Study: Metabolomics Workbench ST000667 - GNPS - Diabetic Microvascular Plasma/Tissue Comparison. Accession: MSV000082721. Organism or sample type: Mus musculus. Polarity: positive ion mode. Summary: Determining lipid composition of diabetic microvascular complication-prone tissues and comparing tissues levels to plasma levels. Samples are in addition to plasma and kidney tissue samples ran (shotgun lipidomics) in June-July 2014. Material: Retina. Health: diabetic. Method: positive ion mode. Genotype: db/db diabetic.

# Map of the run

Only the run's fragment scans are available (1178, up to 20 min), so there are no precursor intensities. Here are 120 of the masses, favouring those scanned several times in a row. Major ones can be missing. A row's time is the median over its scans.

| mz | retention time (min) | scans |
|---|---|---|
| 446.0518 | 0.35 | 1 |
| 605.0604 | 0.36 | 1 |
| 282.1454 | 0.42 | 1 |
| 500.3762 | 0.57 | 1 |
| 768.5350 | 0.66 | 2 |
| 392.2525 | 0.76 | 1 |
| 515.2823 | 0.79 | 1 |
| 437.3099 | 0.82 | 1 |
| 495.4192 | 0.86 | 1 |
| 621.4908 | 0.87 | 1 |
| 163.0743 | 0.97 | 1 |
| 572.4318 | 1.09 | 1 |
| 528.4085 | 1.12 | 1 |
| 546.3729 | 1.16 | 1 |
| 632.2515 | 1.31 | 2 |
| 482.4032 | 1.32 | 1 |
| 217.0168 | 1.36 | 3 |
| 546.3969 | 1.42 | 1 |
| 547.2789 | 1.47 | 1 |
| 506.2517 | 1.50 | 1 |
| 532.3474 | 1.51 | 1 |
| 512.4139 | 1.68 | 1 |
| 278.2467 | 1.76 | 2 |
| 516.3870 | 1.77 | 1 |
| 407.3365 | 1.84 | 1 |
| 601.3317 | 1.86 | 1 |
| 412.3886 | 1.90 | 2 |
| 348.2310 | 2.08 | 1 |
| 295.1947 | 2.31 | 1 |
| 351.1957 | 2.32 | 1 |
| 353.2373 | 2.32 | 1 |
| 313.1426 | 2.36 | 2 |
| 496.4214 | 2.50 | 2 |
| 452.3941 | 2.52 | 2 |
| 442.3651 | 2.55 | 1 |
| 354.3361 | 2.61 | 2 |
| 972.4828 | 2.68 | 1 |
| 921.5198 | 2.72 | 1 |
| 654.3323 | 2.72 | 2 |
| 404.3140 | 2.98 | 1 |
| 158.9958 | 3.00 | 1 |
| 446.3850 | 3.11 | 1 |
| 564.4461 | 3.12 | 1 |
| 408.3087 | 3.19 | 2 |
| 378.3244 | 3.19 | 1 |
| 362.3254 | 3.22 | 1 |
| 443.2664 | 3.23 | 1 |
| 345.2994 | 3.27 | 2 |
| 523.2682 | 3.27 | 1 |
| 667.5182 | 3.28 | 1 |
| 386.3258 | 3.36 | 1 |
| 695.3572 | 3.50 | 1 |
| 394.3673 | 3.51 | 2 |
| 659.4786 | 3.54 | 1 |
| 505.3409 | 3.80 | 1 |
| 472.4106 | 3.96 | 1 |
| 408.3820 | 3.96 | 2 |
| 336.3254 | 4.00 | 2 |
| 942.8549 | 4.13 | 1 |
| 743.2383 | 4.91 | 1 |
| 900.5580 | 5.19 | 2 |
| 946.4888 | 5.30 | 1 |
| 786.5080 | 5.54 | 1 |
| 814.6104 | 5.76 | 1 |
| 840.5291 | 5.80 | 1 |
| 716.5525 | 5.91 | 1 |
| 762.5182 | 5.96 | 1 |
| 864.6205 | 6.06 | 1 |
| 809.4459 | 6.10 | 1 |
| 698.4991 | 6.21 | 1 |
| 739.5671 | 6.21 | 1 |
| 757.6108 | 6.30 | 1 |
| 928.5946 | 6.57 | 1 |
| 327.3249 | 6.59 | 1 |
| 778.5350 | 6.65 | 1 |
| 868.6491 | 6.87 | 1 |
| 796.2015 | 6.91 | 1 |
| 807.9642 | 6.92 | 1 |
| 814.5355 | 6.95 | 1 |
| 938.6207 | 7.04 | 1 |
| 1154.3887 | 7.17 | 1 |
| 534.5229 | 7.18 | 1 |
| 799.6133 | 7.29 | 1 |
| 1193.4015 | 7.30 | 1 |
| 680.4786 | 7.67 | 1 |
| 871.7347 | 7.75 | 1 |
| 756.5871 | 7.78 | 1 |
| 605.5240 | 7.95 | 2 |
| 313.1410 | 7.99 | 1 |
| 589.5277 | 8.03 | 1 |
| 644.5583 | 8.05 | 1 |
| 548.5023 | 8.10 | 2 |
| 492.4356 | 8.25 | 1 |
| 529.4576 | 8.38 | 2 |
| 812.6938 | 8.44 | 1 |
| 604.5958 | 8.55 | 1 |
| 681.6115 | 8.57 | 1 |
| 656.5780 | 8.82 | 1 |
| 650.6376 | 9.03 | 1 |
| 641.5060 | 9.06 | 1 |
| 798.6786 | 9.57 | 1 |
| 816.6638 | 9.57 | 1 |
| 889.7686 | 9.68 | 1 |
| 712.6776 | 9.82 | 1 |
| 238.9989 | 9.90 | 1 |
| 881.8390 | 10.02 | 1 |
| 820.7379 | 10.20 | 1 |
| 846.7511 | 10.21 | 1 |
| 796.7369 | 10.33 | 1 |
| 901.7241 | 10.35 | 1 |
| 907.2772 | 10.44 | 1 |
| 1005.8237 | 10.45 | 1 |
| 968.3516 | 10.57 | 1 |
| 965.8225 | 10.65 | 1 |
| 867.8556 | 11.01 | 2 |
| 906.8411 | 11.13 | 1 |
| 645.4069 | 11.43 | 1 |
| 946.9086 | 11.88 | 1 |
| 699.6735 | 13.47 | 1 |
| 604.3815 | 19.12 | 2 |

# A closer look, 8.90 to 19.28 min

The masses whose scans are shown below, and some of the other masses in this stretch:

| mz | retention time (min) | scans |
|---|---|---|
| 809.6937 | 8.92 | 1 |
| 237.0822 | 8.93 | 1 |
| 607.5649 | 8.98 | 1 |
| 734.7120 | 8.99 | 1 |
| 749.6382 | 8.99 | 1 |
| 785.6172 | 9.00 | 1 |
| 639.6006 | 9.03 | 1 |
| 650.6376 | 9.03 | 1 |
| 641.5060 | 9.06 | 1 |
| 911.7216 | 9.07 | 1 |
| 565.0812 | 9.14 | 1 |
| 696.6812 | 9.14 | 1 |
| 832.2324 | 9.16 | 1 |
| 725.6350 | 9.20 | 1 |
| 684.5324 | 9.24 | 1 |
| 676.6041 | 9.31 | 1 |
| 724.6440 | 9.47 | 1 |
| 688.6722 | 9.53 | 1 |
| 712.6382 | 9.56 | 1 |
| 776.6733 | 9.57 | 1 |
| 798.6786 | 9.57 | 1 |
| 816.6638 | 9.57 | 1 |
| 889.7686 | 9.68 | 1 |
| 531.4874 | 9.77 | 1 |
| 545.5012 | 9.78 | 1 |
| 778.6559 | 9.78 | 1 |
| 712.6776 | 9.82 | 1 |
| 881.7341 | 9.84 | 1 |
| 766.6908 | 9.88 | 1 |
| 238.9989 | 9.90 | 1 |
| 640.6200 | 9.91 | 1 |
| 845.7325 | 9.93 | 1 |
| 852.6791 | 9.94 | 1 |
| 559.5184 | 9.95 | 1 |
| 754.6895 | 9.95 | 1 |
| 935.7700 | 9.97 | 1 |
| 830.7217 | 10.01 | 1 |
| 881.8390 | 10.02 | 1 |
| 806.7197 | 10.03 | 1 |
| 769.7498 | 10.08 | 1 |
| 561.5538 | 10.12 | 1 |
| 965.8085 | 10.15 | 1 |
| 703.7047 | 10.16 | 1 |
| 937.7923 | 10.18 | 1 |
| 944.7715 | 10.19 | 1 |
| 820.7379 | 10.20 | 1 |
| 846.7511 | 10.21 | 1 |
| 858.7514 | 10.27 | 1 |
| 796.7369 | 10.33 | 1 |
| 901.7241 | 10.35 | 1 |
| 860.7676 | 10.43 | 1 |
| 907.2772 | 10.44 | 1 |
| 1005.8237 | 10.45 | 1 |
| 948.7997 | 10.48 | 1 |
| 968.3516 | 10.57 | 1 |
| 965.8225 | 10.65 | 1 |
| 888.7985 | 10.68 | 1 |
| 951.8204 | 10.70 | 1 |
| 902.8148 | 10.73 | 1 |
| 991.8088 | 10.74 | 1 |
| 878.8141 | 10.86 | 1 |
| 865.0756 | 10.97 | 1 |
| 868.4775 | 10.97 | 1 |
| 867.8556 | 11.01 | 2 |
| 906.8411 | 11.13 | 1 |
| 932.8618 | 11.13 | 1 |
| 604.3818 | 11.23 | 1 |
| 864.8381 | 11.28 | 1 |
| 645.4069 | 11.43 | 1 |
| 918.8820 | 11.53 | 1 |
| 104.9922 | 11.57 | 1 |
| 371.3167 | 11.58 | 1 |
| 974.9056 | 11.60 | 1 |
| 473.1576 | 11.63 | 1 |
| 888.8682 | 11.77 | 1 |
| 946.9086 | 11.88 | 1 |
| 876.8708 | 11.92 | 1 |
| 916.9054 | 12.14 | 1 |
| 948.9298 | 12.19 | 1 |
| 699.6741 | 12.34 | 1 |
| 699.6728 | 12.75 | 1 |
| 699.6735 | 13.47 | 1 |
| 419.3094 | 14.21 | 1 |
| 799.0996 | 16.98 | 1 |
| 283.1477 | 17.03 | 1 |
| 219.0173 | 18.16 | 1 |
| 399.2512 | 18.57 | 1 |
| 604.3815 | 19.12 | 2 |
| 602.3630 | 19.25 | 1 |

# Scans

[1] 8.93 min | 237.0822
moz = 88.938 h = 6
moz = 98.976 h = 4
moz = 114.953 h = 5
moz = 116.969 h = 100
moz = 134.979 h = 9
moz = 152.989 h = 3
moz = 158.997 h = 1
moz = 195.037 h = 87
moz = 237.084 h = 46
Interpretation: Reads as inorganic or metal-containing ion. Confidence 0.93.

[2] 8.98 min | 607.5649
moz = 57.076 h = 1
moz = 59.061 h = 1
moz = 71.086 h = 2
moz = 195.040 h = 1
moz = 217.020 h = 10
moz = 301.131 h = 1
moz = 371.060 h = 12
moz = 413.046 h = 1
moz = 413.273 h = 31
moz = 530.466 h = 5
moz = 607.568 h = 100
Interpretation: Tentative composition C39H75O4+. This scan alone may not settle the call.

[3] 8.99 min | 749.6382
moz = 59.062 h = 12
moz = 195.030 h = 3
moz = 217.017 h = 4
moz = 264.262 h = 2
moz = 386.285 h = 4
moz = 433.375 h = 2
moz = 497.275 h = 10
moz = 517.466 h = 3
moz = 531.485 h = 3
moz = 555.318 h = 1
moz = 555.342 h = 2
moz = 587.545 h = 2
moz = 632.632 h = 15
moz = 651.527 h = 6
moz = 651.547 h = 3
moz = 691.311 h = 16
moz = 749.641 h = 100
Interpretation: Tentative composition C45H85N2O6+. This ion alone may not settle the call.

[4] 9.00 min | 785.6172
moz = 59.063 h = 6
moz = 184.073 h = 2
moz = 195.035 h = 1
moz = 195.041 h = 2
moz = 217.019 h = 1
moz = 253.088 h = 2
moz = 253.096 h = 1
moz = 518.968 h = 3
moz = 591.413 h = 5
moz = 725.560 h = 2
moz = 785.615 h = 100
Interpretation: Tentative composition C44H86N2O7P+. This scan alone may not settle the call. Confidence 0.71.
Fragment ions:
  m/z 184.073 C5H15NO4P+
  m/z 195.041 C8H7N2O4+
  m/z 591.413 C30H60N2O7P+ (loss of C14H26)
  m/z 725.560 C41H78N2O6P+ (loss of C3H8O)
  m/z 785.615 C44H86N2O7P+ (precursor)

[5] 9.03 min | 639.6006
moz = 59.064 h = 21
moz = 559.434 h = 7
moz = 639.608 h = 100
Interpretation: Tentative composition C42H80NaO2+. This ion alone may not settle the call.

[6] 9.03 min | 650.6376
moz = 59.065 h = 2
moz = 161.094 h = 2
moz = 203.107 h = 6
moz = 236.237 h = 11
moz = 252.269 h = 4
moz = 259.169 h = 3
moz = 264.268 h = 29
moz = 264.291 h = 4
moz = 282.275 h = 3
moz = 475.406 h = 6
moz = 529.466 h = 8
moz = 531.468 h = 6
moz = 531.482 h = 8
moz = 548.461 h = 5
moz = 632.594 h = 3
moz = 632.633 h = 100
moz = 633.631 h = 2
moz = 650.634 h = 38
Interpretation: A weak lead: Cer 42:1;O2, C42H83NO3, [M+H]+. Confidence 0.52.
Fragment ions:
  m/z 236.237 C16H30N+
  m/z 252.269 C17H34N+
  m/z 264.268 C18H34N+
  m/z 632.633 C42H82NO2+ (loss of H2O)

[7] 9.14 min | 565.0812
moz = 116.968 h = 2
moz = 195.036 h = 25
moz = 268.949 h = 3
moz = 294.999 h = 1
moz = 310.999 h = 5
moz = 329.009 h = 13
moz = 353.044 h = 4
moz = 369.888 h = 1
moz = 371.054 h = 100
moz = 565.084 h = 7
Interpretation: Tentative formulas, best first: C16H27N2O16P2+ 0.45.

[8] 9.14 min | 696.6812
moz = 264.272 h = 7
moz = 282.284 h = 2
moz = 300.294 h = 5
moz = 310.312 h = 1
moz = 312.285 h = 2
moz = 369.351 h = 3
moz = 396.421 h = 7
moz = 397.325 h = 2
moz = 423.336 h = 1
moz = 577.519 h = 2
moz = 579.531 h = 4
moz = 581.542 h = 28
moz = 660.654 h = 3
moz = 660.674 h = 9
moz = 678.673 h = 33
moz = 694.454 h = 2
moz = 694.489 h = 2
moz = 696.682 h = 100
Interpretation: Mass differences fit H2O to 678.673. Tentative formulas, best first: C44H90NO4+ 0.85. The first would be C44H89NO4 as [M+H]+. Under C44H90NO4+: assigned product ions: 678.673 C44H88NO3+, 396.421 C26H54NO+, 369.351 C27H45+.

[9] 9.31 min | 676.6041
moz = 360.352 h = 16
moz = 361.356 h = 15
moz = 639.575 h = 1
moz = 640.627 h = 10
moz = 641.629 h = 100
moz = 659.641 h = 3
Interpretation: Reads as inorganic or metal-containing ion. Confidence 0.80.

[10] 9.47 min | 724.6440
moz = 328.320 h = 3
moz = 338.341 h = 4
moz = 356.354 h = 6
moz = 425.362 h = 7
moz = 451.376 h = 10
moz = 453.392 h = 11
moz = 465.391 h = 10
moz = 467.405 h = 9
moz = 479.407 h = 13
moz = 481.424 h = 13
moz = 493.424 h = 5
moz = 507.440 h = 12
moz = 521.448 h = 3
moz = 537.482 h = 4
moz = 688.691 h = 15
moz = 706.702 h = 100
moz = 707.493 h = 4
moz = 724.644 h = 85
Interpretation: Composition C44H86NO6+; not identified further.

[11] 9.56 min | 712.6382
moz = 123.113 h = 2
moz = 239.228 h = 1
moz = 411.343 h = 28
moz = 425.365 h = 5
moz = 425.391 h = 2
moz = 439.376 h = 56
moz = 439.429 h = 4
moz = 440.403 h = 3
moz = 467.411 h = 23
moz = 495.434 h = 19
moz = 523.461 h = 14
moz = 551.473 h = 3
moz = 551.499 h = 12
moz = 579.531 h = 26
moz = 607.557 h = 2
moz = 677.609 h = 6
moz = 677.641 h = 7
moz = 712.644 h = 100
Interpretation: Tentative composition C43H86NO6+. This scan alone may not settle the call.

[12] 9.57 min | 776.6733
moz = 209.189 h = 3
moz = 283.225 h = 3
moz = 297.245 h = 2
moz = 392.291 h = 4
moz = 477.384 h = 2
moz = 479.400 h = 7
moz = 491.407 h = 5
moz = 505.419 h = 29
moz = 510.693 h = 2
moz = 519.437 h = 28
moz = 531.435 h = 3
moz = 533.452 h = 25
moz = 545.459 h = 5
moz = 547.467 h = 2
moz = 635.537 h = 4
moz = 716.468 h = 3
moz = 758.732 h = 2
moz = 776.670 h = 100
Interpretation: Level 4: C48H90NO6+.
Fragment ions:
  m/z 297.245 C18H33O3+
  m/z 392.291 C24H40O4+•
  m/z 479.400 C29H53NO4+•
  m/z 545.459 C35H61O4+
  m/z 776.670 C48H90NO6+ (precursor)

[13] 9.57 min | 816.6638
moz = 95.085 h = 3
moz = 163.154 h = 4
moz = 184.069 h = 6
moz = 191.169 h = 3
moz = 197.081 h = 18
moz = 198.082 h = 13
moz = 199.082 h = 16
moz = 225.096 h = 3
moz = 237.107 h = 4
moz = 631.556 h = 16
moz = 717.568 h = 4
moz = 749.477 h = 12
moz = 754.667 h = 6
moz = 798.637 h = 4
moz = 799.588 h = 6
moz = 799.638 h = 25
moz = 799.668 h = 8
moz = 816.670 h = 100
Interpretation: Mass differences fit NH3 to 799.638. Low-mass fragments fit 95.085 C7H11+.

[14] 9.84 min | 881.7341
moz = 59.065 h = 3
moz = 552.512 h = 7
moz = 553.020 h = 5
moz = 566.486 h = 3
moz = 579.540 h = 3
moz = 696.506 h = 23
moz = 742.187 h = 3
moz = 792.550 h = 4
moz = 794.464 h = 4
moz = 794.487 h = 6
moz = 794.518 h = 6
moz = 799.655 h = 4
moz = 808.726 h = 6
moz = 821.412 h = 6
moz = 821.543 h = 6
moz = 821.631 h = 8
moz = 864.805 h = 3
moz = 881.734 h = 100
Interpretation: Tentative composition C56H98NO6+. What was isolated is the M+1 isotope of that ion.

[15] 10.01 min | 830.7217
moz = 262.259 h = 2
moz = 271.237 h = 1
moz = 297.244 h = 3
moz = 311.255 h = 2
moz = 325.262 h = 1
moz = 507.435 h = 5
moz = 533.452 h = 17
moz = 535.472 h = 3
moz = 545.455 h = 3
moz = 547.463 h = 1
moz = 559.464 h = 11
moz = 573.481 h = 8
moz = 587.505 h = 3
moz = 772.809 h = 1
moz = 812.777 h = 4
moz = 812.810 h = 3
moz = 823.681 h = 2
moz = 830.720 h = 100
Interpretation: Composition C52H96NO6+; not identified further.

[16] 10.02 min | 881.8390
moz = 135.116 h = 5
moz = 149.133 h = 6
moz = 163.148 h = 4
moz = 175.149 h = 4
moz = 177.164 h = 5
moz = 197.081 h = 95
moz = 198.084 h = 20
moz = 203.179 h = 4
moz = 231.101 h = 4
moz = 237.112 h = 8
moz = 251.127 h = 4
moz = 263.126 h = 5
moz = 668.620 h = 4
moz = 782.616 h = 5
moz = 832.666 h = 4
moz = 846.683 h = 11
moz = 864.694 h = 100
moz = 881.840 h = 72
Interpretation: Low-mass fragments fit 149.133 C11H17+, 135.116 C10H15+.

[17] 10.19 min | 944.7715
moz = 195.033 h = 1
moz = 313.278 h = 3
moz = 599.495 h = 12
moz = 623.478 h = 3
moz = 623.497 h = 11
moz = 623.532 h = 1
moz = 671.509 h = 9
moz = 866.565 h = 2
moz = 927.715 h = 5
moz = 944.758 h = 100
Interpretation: Composition C61H102NO6+; not identified further. Confidence 0.91. Likely class: Glycerolipids. This scan alone may not settle the call.
Fragment ions:
  m/z 313.278 C22H35N+•
  m/z 599.495 C38H65NO4+•
  m/z 671.509 C41H69NO6+•

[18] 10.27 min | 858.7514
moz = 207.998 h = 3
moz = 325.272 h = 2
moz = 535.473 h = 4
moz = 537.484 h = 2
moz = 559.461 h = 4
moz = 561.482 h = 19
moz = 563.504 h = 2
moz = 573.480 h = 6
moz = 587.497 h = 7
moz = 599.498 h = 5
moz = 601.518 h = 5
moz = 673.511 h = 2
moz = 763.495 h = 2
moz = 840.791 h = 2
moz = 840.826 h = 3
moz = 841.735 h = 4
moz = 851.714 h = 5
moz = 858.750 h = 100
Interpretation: Composition C54H100NO6+; not identified further.

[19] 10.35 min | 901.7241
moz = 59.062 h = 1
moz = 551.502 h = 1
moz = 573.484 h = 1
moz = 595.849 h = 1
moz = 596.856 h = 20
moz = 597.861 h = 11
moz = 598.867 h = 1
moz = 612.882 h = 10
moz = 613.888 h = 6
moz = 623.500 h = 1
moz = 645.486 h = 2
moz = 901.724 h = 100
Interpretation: Composition C57H98NaO6+; not identified further. This ion alone may not settle the call.

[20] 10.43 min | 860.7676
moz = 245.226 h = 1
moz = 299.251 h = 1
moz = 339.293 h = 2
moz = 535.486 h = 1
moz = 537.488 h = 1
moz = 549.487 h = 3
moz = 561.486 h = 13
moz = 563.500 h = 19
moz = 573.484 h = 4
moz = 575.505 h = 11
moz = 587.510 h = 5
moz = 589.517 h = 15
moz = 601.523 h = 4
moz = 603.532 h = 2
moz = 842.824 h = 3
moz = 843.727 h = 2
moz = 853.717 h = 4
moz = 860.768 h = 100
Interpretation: Composition C54H102NO6+; not identified further. Confidence 1.00. Likely class: Glycerolipids.
Fragment ions:
  m/z 245.226 C18H29+
  m/z 537.488 C34H65O4+
  m/z 549.487 C35H65O4+
  m/z 561.486 C36H65O4+
  m/z 575.505 C37H67O4+
  m/z 589.517 C38H69O4+
  m/z 601.523 C39H69O4+
  m/z 603.532 C39H71O4+
  m/z 860.768 C54H102NO6+ (precursor)

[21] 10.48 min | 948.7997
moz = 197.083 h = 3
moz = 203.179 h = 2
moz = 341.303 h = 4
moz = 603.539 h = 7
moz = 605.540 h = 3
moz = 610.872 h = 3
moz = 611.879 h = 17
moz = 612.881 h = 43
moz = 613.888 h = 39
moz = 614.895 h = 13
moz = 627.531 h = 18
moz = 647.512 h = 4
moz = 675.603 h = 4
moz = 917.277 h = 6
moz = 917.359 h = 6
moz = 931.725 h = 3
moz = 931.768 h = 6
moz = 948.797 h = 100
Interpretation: Composition C61H106NO6+; not identified further. This scan alone may not settle the call.

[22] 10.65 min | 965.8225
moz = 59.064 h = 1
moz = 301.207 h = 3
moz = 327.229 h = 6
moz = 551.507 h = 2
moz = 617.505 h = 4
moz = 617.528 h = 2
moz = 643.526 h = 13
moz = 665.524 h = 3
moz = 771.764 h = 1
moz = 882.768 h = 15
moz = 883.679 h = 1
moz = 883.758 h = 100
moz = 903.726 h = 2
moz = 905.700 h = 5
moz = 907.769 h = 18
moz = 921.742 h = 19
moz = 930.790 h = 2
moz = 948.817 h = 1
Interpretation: Tentative composition C61H109N2O6+. This ion alone may not settle the call. Confidence 0.72.
Fragment ions:
  m/z 327.229 C17H31N2O4+
  m/z 882.768 C60H100NO3+
  m/z 883.758 C60H99O4+
  m/z 907.769 C58H101NO6+•

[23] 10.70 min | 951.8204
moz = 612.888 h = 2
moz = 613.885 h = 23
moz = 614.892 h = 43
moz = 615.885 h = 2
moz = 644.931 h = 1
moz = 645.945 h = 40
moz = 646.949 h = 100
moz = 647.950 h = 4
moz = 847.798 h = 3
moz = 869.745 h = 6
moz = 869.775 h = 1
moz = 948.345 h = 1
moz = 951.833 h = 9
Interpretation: Tentative composition C61H108NO6+. What was isolated is the M+1 isotope of that ion.

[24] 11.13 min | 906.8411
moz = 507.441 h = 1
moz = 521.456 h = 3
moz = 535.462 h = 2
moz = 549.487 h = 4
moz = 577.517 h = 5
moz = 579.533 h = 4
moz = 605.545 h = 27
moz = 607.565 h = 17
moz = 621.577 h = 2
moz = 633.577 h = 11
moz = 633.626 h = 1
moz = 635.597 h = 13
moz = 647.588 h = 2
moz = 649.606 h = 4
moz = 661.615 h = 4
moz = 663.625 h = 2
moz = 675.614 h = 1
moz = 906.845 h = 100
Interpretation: Composition C57H112NO6+; not identified further. Confidence 1.00. Likely class: Glycerolipids.
Fragment ions:
  m/z 507.441 C32H59O4+
  m/z 521.456 C33H61O4+
  m/z 549.487 C35H65O4+
  m/z 577.517 C37H69O4+
  m/z 579.533 C37H71O4+
  m/z 607.565 C39H75O4+
  m/z 635.597 C41H79O4+
  m/z 661.615 C43H81O4+
  m/z 906.845 C57H112NO6+ (precursor)

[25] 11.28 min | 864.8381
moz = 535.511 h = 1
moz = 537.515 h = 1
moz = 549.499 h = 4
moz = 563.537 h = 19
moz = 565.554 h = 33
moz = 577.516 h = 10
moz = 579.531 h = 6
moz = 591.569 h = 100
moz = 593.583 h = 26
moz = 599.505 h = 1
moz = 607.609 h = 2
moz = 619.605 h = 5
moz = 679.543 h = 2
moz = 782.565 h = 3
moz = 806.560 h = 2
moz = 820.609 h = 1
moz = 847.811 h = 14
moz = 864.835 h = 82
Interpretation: Tentative composition C55H110NO5+.
Fragment ions:
  m/z 565.554 C37H73O3+
  m/z 591.569 C39H75O3+
  m/z 619.605 C41H79O3+
  m/z 847.811 C55H107O5+ (loss of NH3)
  m/z 864.835 C55H110NO5+ (precursor)

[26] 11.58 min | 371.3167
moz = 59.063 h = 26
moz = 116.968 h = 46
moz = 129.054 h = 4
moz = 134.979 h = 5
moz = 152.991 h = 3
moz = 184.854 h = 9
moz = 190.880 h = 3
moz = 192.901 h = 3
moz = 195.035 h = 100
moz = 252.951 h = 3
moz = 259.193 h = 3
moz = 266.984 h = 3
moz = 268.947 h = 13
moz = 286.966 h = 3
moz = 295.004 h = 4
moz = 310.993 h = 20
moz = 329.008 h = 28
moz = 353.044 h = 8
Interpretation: Tentative composition C22H43O4+. The call may need more than this one scan. Some main peaks are unassigned, so the spectrum may be mixed.

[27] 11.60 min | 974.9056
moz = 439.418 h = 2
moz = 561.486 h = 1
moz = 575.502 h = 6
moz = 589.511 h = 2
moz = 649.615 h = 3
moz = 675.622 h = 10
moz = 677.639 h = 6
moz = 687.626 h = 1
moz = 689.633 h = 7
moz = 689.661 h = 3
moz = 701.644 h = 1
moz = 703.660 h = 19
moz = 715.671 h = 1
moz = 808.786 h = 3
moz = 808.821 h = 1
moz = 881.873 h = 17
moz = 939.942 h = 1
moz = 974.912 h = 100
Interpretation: Tentative composition C62H120NO6+. Confidence 0.83. Likely class: Glycerolipids.
Fragment ions:
  m/z 561.486 C36H65O4+
  m/z 575.502 C37H67O4+
  m/z 589.511 C37H67NO4+•
  m/z 649.615 C42H81O4+
  m/z 687.626 C45H83O4+
  m/z 689.633 C44H83NO4+•
  m/z 701.644 C46H85O4+
  m/z 703.660 C46H87O4+
  m/z 881.873 C60H113O3+ (loss of C2H7NO3)
  m/z 974.912 C62H120NO6+ (precursor)

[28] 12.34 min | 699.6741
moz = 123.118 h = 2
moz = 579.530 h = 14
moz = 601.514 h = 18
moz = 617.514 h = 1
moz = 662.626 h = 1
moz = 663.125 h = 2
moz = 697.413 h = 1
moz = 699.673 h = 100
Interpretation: Reads as inorganic or metal-containing ion. Confidence 0.80.

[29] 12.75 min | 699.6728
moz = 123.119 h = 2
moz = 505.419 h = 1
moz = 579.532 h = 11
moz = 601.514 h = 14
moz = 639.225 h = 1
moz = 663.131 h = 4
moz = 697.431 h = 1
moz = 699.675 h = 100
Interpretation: Reads as inorganic or metal-containing ion. Confidence 0.80.

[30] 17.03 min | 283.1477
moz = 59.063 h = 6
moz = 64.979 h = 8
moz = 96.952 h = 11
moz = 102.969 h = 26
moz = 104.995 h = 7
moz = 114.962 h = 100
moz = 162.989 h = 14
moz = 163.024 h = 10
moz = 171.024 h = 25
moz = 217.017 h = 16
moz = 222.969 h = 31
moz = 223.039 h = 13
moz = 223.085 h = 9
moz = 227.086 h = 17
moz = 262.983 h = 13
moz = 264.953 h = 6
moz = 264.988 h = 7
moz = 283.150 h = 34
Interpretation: C12H28O3PS+; most likely C12H27O3PS as [M+H]+. No structure assigned. Confidence 0.81.
Fragment ions:
  m/z 114.962 H4O3PS+ (loss of C12H24)
  m/z 171.024 C4H12O3PS+ (loss of C8H16)
  m/z 227.086 C8H20O3PS+ (loss of C4H8)
  m/z 283.150 C12H28O3PS+ (precursor)
Candidates for C12H27O3PS [M+H]+, with the chance of each:
  CCCCOP(=S)(OCCCC)OCCCC, p=0.20
  none of these, p=0.80

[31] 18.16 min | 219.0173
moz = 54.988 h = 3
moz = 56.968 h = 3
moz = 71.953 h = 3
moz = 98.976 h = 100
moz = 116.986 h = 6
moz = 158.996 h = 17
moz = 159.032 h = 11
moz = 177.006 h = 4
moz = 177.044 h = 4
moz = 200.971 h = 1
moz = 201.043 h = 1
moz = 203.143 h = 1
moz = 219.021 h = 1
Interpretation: Reads as metal adduct ion. Confidence 0.66.

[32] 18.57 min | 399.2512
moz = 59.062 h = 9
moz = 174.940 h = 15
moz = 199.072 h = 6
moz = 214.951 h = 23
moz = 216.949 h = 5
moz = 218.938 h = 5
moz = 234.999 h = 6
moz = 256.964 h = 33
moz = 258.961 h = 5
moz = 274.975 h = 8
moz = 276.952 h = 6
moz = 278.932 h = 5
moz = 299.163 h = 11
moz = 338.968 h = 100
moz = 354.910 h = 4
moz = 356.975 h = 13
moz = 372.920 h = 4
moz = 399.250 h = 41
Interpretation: Tentative composition C18H40O7P+. The call may need more than this one scan. Some main peaks are unassigned, so the spectrum may be mixed.

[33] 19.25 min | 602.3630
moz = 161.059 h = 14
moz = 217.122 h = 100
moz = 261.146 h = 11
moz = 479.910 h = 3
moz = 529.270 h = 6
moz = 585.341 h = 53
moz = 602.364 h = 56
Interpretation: Mass differences fit NH3 to 585.341. Tentative formulas, best first: C29H52N3O10+ 0.11.

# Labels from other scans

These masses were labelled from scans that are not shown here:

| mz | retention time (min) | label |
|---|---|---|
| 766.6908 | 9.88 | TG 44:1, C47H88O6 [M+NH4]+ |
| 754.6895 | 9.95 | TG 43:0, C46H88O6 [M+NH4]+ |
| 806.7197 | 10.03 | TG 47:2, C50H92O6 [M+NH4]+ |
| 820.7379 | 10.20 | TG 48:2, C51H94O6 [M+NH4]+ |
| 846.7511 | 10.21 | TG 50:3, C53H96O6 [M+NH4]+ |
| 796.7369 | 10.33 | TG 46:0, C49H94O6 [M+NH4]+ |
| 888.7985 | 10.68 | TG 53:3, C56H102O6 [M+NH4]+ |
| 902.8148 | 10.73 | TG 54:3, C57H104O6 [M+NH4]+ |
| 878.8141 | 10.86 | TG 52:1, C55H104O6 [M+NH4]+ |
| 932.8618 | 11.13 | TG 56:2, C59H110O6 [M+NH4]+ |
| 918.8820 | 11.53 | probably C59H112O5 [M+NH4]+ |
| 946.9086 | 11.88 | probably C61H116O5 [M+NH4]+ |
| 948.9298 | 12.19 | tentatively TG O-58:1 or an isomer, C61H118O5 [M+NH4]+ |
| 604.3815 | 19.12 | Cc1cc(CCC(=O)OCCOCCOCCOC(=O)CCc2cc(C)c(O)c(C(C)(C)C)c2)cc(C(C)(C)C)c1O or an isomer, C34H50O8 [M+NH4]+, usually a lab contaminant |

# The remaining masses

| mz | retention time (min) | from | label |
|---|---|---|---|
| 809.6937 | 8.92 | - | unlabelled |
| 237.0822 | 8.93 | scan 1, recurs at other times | probably an inorganic or metal-containing ion (perhaps background, or a peak's tail) |
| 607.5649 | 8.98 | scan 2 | tentatively C39H75O4+ |
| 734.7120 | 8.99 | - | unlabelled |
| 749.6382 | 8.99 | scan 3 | tentatively C45H85N2O6+ |
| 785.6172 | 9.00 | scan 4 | tentatively C44H86N2O7P+ |
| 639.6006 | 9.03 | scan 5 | tentatively C42H80NaO2+ |
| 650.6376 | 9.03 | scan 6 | tentatively Cer 42:1;O2, C42H83NO3 [M+H]+ |
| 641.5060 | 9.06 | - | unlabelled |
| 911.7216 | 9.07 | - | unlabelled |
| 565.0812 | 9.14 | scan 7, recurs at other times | unlabelled (perhaps background, or a peak's tail) |
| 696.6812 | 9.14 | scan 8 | unlabelled |
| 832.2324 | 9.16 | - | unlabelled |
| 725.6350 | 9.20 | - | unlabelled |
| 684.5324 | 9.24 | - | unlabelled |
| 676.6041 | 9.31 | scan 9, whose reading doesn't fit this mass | unlabelled |
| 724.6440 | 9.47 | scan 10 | probably C44H86NO6+ |
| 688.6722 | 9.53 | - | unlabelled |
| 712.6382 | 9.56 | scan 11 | tentatively C43H86NO6+ |
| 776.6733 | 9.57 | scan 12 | C48H90NO6+ |
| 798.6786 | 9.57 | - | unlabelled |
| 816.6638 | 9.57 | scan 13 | unlabelled |
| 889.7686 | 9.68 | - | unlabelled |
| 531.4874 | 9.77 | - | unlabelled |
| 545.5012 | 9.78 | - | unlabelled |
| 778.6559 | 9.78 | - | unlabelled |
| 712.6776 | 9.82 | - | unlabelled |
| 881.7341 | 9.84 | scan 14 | perhaps an isotope peak of C56H98NO6+ |
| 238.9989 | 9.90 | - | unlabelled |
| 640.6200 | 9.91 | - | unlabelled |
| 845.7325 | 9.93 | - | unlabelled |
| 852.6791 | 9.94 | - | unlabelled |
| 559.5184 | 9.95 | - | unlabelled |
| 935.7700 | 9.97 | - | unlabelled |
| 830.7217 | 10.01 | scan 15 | probably C52H96NO6+ |
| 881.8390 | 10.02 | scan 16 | unlabelled |
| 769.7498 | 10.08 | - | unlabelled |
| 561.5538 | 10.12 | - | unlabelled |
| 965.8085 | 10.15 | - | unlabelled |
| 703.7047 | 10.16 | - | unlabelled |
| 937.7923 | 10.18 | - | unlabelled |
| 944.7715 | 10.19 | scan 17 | probably C61H102NO6+ |
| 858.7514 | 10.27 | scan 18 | probably C54H100NO6+ |
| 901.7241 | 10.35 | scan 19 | probably C57H98NaO6+ |
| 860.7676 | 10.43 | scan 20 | C54H102NO6+ |
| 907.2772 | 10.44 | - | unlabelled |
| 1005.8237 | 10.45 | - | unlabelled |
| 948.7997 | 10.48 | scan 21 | probably C61H106NO6+ |
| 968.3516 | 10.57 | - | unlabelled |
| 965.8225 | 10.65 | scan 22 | tentatively C61H109N2O6+ |
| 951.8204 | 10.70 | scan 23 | perhaps an isotope peak of C61H108NO6+ |
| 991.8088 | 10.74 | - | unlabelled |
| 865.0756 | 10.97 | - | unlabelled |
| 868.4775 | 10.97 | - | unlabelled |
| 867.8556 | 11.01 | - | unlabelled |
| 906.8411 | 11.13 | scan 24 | C57H112NO6+ |
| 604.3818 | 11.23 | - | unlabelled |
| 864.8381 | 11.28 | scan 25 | tentatively C55H110NO5+ |
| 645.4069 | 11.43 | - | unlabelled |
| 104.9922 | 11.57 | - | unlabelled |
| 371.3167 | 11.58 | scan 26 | tentatively C22H43O4+ (the spectrum may be mixed) |
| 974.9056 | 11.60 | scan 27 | tentatively C62H120NO6+ |
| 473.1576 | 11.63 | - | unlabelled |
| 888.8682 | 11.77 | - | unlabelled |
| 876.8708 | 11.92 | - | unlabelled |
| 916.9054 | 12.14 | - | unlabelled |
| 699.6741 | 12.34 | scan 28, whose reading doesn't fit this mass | unlabelled |
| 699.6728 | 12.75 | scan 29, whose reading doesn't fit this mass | unlabelled |
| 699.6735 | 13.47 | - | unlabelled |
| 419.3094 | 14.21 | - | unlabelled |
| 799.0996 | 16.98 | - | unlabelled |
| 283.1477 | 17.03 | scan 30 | probably C12H27O3PS [M+H]+ |
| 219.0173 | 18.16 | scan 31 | probably a metal adduct ion |
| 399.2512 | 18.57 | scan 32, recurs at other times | tentatively C18H40O7P+ (the spectrum may be mixed) (perhaps background, or a peak's tail) |
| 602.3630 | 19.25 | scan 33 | unlabelled |